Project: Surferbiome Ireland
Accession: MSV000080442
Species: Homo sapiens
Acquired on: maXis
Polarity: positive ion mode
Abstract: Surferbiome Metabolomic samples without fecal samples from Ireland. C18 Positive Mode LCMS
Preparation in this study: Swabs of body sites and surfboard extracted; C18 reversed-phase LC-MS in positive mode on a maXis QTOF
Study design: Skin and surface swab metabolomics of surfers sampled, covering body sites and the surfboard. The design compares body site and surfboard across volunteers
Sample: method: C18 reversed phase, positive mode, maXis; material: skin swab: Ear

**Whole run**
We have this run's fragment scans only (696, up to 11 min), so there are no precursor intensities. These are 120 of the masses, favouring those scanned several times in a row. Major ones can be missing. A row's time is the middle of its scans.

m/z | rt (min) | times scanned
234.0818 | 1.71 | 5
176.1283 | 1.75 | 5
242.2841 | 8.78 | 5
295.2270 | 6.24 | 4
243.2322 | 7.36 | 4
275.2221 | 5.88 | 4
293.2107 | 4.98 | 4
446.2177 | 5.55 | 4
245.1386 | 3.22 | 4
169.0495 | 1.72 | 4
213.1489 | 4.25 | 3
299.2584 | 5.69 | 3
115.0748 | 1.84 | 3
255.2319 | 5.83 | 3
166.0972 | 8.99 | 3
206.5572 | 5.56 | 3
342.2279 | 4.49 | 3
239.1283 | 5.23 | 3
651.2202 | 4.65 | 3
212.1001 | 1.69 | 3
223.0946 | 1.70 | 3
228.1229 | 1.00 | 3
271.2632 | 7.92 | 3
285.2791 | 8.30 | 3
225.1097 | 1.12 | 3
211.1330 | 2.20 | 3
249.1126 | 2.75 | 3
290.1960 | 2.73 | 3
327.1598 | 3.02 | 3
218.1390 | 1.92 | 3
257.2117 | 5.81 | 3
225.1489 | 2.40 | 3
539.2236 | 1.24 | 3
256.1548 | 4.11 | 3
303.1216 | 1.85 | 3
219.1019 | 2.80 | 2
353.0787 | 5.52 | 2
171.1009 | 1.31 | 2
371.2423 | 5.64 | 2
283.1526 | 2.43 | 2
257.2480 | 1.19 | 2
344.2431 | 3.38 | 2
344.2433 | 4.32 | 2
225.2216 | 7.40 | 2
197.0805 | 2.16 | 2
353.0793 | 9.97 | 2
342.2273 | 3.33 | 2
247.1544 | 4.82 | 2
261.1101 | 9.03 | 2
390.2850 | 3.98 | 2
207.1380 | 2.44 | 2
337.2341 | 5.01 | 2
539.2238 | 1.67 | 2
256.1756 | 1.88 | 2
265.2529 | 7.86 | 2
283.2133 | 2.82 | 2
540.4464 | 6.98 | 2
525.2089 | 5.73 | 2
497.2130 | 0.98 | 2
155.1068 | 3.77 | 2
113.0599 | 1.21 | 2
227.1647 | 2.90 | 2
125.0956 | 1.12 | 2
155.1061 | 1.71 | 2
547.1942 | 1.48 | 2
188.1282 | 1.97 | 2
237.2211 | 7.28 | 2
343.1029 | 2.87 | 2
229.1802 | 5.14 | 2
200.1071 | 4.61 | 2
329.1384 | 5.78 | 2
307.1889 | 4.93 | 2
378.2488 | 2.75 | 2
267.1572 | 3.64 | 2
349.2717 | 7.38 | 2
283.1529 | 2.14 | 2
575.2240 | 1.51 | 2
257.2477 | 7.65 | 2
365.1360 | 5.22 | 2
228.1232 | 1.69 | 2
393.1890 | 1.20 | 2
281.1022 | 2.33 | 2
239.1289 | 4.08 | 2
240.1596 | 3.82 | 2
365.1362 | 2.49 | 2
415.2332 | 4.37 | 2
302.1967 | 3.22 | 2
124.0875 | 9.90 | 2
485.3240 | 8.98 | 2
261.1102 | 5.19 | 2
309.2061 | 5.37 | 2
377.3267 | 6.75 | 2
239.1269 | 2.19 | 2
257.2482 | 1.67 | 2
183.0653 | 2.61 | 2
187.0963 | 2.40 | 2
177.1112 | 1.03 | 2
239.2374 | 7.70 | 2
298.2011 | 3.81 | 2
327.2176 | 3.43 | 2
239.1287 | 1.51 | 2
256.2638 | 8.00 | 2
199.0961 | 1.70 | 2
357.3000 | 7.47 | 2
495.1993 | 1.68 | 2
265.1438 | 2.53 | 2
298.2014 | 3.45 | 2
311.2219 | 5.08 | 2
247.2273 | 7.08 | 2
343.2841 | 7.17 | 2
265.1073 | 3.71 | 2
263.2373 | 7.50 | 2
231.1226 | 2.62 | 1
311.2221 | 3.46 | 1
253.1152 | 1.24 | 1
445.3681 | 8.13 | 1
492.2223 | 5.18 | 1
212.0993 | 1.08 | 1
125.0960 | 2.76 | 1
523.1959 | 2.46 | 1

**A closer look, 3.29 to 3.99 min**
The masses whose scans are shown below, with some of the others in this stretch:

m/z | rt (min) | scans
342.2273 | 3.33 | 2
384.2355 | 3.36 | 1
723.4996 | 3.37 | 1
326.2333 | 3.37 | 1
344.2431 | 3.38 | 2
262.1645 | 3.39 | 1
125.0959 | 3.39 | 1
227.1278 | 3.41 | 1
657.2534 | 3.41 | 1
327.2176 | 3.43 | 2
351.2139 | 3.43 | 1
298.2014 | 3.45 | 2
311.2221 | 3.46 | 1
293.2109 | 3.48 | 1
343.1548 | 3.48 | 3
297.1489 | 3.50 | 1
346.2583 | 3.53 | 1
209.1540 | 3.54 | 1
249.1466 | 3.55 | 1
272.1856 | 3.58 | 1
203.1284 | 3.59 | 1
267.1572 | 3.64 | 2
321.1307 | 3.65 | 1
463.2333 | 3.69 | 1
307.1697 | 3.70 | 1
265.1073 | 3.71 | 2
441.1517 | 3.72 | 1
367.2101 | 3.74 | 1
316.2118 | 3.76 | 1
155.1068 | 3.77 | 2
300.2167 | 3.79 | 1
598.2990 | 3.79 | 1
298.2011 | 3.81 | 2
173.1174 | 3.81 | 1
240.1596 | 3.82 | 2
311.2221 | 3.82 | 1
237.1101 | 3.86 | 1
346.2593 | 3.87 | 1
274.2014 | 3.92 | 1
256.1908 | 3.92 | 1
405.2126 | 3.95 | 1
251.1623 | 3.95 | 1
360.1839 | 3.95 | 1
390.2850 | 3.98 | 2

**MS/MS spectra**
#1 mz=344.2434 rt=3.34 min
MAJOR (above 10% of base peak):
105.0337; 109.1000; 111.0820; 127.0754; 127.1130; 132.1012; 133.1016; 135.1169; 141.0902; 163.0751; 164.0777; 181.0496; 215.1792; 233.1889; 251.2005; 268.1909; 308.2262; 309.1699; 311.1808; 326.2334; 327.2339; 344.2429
Tentative composition C18H34NO5+.
Peaks:
- m/z 344.2429 precursor
- m/z 326.2334 C18H32NO4+
- m/z 268.1909 C15H26NO3+
- m/z 251.2005 C16H27O2+
- m/z 233.1889 C16H25O+
- m/z 215.1792 C16H23+
- m/z 181.0496 C9H9O4+
- m/z 163.0751 C10H11O2+
- m/z 141.0902 C8H13O2+
- m/z 135.1169 C10H15+
- m/z 133.1016 C10H13+
- m/z 132.1012 C6H14NO2+
- m/z 127.0754 C7H11O2+
- m/z 105.0337 C7H5O+

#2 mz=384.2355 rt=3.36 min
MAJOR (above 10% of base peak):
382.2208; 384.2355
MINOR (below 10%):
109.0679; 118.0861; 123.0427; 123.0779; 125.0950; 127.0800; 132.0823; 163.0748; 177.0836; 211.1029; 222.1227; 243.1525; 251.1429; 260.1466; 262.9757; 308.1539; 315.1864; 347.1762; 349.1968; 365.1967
Mass differences fit H2O + NH3 to 349.1968. Fragments with one fitting formula: 118.0861 C5H12NO2+. Formula: undetermined. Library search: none.

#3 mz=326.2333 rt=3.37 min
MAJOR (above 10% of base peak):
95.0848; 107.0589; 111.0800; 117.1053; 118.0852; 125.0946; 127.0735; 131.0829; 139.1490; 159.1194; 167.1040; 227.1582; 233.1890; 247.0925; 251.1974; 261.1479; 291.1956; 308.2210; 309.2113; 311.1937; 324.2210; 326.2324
Tentative composition C18H32NO4+.

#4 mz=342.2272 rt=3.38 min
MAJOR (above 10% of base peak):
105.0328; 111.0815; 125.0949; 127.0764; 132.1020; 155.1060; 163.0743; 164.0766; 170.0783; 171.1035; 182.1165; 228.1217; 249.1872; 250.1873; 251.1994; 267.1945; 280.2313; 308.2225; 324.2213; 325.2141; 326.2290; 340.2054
Tentative composition C18H32NO5+. A better scan would help confirm this.

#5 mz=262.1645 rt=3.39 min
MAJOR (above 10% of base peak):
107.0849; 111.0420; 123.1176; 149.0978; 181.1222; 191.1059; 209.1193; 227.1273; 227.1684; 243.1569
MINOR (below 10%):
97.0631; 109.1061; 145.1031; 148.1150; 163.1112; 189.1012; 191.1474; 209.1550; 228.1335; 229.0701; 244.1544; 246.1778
Tentative composition C12H24NO5+.
Peaks:
- m/z 244.1544 C12H22NO4+
- m/z 227.1273 C12H19O4+
- m/z 191.1059 C12H15O2+
- m/z 181.1222 C11H17O2+
- m/z 163.1112 C11H15O+
- m/z 123.1176 C9H15+
- m/z 107.0849 C8H11+

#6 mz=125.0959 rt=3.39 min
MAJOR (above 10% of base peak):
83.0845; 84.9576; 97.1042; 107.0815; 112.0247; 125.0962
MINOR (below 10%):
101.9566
Composition C8H13O+; not identified further. A better scan would help confirm this.

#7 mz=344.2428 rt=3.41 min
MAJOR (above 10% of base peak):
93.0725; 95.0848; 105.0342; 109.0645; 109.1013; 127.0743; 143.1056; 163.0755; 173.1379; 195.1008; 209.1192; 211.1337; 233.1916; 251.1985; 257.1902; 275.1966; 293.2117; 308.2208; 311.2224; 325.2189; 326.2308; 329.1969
Composition C18H34NO5+; not identified further. A better scan would help confirm this.

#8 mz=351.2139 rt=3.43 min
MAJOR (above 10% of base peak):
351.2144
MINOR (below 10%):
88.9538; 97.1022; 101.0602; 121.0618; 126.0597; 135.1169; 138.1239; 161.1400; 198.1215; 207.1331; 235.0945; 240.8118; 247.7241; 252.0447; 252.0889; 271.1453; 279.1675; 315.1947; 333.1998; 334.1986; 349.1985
Tentative composition C18H32NaO5+. This ion alone may not settle the call.

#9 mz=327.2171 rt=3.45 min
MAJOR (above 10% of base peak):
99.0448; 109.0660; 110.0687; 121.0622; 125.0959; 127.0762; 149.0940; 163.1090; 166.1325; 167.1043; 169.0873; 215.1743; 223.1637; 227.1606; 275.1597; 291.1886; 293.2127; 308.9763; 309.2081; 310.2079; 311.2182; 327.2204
Tentative composition C18H31O5+. Some main peaks are unassigned, so the spectrum may be mixed.

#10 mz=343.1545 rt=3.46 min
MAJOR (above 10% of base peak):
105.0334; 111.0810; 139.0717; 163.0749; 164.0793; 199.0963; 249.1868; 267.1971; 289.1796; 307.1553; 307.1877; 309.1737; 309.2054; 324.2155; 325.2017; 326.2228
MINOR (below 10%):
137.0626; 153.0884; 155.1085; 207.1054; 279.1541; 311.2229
[M+H]+ of C20H22O5; a weak lead is Di(propylene glycol) dibenzoate, CC(COCC(C)OC(=O)c1ccccc1)OC(=O)c1ccccc1 or something close to it.

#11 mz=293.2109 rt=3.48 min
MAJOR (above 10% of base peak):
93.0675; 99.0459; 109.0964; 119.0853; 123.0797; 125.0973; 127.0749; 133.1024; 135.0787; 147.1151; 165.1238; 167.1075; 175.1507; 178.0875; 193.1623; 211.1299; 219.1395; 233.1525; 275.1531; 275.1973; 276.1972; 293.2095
Tentative composition C18H29O3+. Some main peaks are unassigned, so the spectrum may be mixed.

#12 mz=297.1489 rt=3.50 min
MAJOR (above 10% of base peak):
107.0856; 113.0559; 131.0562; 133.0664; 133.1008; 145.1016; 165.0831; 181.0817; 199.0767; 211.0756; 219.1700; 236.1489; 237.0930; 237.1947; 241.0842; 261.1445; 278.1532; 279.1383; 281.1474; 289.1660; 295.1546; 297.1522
Composition C19H21O3+; not identified further. Some main peaks are unassigned, so the spectrum may be mixed.

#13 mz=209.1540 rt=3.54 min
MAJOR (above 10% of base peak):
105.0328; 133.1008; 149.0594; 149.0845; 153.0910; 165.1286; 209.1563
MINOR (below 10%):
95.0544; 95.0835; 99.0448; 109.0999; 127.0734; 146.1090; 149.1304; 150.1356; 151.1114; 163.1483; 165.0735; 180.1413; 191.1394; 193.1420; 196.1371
Composition C13H21O2+; not identified further. Some main peaks are unassigned, so the spectrum may be mixed.

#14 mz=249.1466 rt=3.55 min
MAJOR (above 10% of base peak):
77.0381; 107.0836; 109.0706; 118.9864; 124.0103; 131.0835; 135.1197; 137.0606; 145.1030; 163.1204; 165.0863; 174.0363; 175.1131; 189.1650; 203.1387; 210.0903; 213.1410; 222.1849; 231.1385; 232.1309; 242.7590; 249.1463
Tentative composition C13H22NaO3+. A better scan would help confirm this.

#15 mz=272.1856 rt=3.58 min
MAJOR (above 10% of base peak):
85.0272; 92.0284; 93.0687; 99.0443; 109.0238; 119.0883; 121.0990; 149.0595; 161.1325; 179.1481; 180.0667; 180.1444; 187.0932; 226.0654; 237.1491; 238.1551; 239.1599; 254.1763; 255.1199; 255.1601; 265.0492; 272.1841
Tentative composition C14H26NO4+. Some main peaks are unassigned, so the spectrum may be mixed.

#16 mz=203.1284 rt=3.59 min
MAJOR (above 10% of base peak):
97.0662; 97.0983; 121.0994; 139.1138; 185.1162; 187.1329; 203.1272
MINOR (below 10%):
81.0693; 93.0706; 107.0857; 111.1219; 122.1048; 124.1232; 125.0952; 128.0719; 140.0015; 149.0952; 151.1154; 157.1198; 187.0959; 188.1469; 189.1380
Composition C10H19O4+; not identified further.

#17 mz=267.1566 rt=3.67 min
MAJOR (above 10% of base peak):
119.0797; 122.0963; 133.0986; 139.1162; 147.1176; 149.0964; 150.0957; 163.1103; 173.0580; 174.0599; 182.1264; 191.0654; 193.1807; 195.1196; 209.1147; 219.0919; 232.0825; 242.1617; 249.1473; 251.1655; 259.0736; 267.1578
Tentative composition C13H24NaO4+. A better scan would help confirm this. Some main peaks are unassigned, so the spectrum may be mixed.

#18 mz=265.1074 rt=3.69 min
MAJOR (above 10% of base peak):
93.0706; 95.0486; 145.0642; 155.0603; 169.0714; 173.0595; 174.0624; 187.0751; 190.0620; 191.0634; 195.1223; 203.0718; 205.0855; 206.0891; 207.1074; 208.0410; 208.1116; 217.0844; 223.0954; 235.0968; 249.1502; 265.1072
Composition C14H17O5+; not identified further.
Peaks:
- m/z 265.1072 precursor
- m/z 235.0968 C13H15O4+
- m/z 223.0954 C12H15O4+
- m/z 205.0855 C12H13O3+
- m/z 190.0620 C11H10O3+•
- m/z 187.0751 C12H11O2+
- m/z 173.0595 C11H9O2+
- m/z 145.0642 C10H9O+
- m/z 95.0486 C6H7O+
- m/z 93.0706 C7H9+

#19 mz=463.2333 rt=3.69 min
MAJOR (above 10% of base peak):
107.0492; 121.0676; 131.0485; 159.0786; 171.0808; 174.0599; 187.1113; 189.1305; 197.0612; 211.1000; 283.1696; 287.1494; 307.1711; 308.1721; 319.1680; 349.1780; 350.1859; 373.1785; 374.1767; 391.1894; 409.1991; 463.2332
C25H35O8+; most likely C25H34O8 as [M+H]+. No structure assigned.
Peaks:
- m/z 463.2332 precursor
- m/z 409.1991 C25H29O5+
- m/z 391.1894 C25H27O4+
- m/z 373.1785 C25H25O3+
- m/z 350.1859 C23H26O3+•
- m/z 349.1780 C23H25O3+
- m/z 319.1680 C22H23O2+
- m/z 287.1494 C14H23O6+
- m/z 283.1696 C19H23O2+
- m/z 187.1113 C13H15O+
- m/z 171.0808 C12H11O+
- m/z 131.0485 C9H7O+
- m/z 107.0492 C7H7O+
Structure candidates for C25H34O8 [M+H]+, most likely first:
- OCC1OC(OC(CCCCc2ccc(O)cc2)CCc2ccc(O)cc2)C(O)C(O)C1O, p=0.10
- none of these, p=0.90

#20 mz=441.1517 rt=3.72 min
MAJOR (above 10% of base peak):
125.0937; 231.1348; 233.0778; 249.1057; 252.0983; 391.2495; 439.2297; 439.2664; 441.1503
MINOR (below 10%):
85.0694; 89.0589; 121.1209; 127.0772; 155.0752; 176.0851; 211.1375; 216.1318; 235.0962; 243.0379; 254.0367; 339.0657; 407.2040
Tentative composition C22H26NaO8+. A better scan would help confirm this.

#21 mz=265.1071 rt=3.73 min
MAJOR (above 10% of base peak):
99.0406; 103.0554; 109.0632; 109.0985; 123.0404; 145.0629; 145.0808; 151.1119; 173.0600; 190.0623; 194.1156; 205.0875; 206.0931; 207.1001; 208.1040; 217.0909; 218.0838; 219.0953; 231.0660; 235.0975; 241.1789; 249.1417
Composition C14H17O5+; not identified further.

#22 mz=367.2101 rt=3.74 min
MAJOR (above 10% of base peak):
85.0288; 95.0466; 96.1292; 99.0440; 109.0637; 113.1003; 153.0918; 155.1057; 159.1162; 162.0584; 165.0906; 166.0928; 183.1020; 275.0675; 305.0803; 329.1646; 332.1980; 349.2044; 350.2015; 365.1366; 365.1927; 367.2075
Fragments with one fitting formula: 159.1162 C12H15+, 153.0918 C9H13O2+, 85.0288 C4H5O2+. Formula: undetermined. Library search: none.

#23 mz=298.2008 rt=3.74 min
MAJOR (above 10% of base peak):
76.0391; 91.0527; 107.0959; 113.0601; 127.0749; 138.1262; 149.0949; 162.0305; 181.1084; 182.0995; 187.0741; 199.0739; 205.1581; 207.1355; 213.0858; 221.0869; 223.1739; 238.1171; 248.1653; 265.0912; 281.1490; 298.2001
Tentative composition C16H28NO4+. Some main peaks are unassigned, so the spectrum may be mixed.

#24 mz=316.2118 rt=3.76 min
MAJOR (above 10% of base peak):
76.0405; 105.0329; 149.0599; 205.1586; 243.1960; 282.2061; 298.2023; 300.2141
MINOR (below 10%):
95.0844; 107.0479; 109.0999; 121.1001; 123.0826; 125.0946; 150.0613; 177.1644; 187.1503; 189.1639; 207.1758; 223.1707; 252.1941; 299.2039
Tentative composition C16H30NO5+.
Peaks:
- m/z 298.2023 C16H28NO4+
- m/z 243.1960 C14H27O3+
- m/z 223.1707 C14H23O2+
- m/z 205.1586 C14H21O+
- m/z 189.1639 C14H21+
- m/z 177.1644 C13H21+
- m/z 149.0599 C9H9O2+
- m/z 105.0329 C7H5O+

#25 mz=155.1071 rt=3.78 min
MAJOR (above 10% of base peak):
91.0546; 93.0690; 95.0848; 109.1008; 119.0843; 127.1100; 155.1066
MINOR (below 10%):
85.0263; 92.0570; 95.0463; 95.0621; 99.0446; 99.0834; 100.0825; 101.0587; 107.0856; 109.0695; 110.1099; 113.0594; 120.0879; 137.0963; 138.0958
C9H15O2+; most likely C9H14O2 as [M+H]+. No structure assigned. Class: Lactones.
Peaks:
- m/z 155.1066 precursor
- m/z 137.0963 C9H13O+
- m/z 113.0594 C6H9O2+
- m/z 109.1008 C8H13+
- m/z 107.0856 C8H11+
- m/z 101.0587 C5H9O2+
- m/z 99.0446 C5H7O2+
- m/z 95.0848 C7H11+
- m/z 93.0690 C7H9+
- m/z 91.0546 C7H7+
Structure candidates for C9H14O2 [M+H]+, most likely first:
- Octahydrocoumarin, trans-(-)-, O=C1CCC2CCCCC2O1, p=0.33
- 5-pent-1-enyloxolan-2-one, CCCC=CC1CCC(=O)O1, p=0.18
- 5-(3-methylbut-1-enyl)oxolan-2-one, CC(C)C=CC1CCC(=O)O1, p=0.05
- 5-(2,2-dimethylcyclopropyl)oxolan-2-one, CC1(C)CC1C1CCC(=O)O1, p=0.03
- none of these, p=0.41

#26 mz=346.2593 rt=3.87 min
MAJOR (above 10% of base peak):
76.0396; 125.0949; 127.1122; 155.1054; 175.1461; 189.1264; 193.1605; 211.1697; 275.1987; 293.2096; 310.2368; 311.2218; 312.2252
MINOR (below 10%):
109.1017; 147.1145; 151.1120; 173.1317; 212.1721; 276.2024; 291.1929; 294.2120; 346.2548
C18H36NO5+; most likely C18H32O5 as [M+NH4]+. No structure assigned.
Peaks:
- m/z 346.2548 precursor
- m/z 311.2218 C18H31O4+
- m/z 310.2368 C18H32NO3+
- m/z 293.2096 C18H29O3+
- m/z 211.1697 C13H23O2+
- m/z 189.1264 C13H17O+
- m/z 173.1317 C13H17+
- m/z 151.1120 C10H15O+
- m/z 127.1122 C8H15O+
- m/z 109.1017 C8H13+

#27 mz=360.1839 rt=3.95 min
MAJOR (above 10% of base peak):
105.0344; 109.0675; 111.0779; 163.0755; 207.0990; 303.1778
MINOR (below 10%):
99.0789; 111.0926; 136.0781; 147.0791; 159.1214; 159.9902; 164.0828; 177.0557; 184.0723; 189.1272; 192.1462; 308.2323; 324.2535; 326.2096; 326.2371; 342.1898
Composition C20H26NO5+; not identified further. A better scan would help confirm this.
Peaks:
- m/z 189.1272 C13H17O+
- m/z 177.0557 C10H9O3+
- m/z 163.0755 C10H11O2+
- m/z 105.0344 C7H5O+

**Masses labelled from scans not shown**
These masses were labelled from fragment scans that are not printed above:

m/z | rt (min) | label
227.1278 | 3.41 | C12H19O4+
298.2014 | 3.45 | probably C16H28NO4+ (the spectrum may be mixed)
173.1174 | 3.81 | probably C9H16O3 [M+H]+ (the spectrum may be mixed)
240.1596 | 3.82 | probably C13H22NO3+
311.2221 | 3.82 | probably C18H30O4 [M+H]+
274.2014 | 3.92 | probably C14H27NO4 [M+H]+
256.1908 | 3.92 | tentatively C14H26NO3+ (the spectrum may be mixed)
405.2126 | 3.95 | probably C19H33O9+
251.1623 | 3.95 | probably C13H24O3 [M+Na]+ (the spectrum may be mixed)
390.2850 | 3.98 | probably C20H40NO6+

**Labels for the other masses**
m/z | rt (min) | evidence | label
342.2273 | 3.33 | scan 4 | tentatively C18H32NO5+
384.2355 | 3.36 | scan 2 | not assigned
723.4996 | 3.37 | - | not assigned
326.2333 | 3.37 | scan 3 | tentatively C18H32NO4+
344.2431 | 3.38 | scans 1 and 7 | tentatively C18H34NO5+
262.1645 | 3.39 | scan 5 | tentatively C12H24NO5+
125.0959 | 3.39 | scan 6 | probably C8H13O+
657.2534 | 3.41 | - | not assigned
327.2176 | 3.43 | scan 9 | tentatively C18H31O5+ (the spectrum may be mixed)
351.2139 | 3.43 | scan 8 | tentatively C18H32NaO5+
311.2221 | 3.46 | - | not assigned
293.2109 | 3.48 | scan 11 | tentatively C18H29O3+ (the spectrum may be mixed)
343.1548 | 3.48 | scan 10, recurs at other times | tentatively Di(propylene glycol) dibenzoate or an isomer, C20H22O5 [M+H]+, usually a lab contaminant (perhaps background, or a peak's tail)
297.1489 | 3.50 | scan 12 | probably C19H21O3+ (the spectrum may be mixed)
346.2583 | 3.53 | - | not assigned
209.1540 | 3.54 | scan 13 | probably C13H21O2+ (the spectrum may be mixed)
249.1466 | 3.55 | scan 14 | tentatively C13H22NaO3+
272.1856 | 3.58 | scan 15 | tentatively C14H26NO4+ (the spectrum may be mixed)
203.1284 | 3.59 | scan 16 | probably C10H19O4+
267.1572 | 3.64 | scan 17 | tentatively C13H24NaO4+ (the spectrum may be mixed)
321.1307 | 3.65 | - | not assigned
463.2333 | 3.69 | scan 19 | probably C25H34O8 [M+H]+
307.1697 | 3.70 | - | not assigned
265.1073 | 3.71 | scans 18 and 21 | C14H17O5+
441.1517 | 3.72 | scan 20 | tentatively C22H26NaO8+
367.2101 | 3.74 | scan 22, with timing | probably [2M+Na]+ of the molecule that gives 173.1174 (C9H16O3)
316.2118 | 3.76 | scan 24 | tentatively C16H30NO5+
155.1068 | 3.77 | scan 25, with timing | probably [M+H-H2O]+ of the molecule that gives 173.1174 (C9H16O3)
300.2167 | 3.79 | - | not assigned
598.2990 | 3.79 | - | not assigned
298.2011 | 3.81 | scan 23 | tentatively C16H28NO4+ (the spectrum may be mixed)
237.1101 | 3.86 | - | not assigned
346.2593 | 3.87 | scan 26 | probably C18H32O5 [M+NH4]+
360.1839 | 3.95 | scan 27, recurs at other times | probably C20H26NO5+ (perhaps background, or a peak's tail)

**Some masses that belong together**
- At 3.81 min, 3 masses probably come from one molecule, C9H16O3: 173.1174 [M+H]+, 155.1068 [M+H-H2O]+ and 367.2101 [2M+Na]+.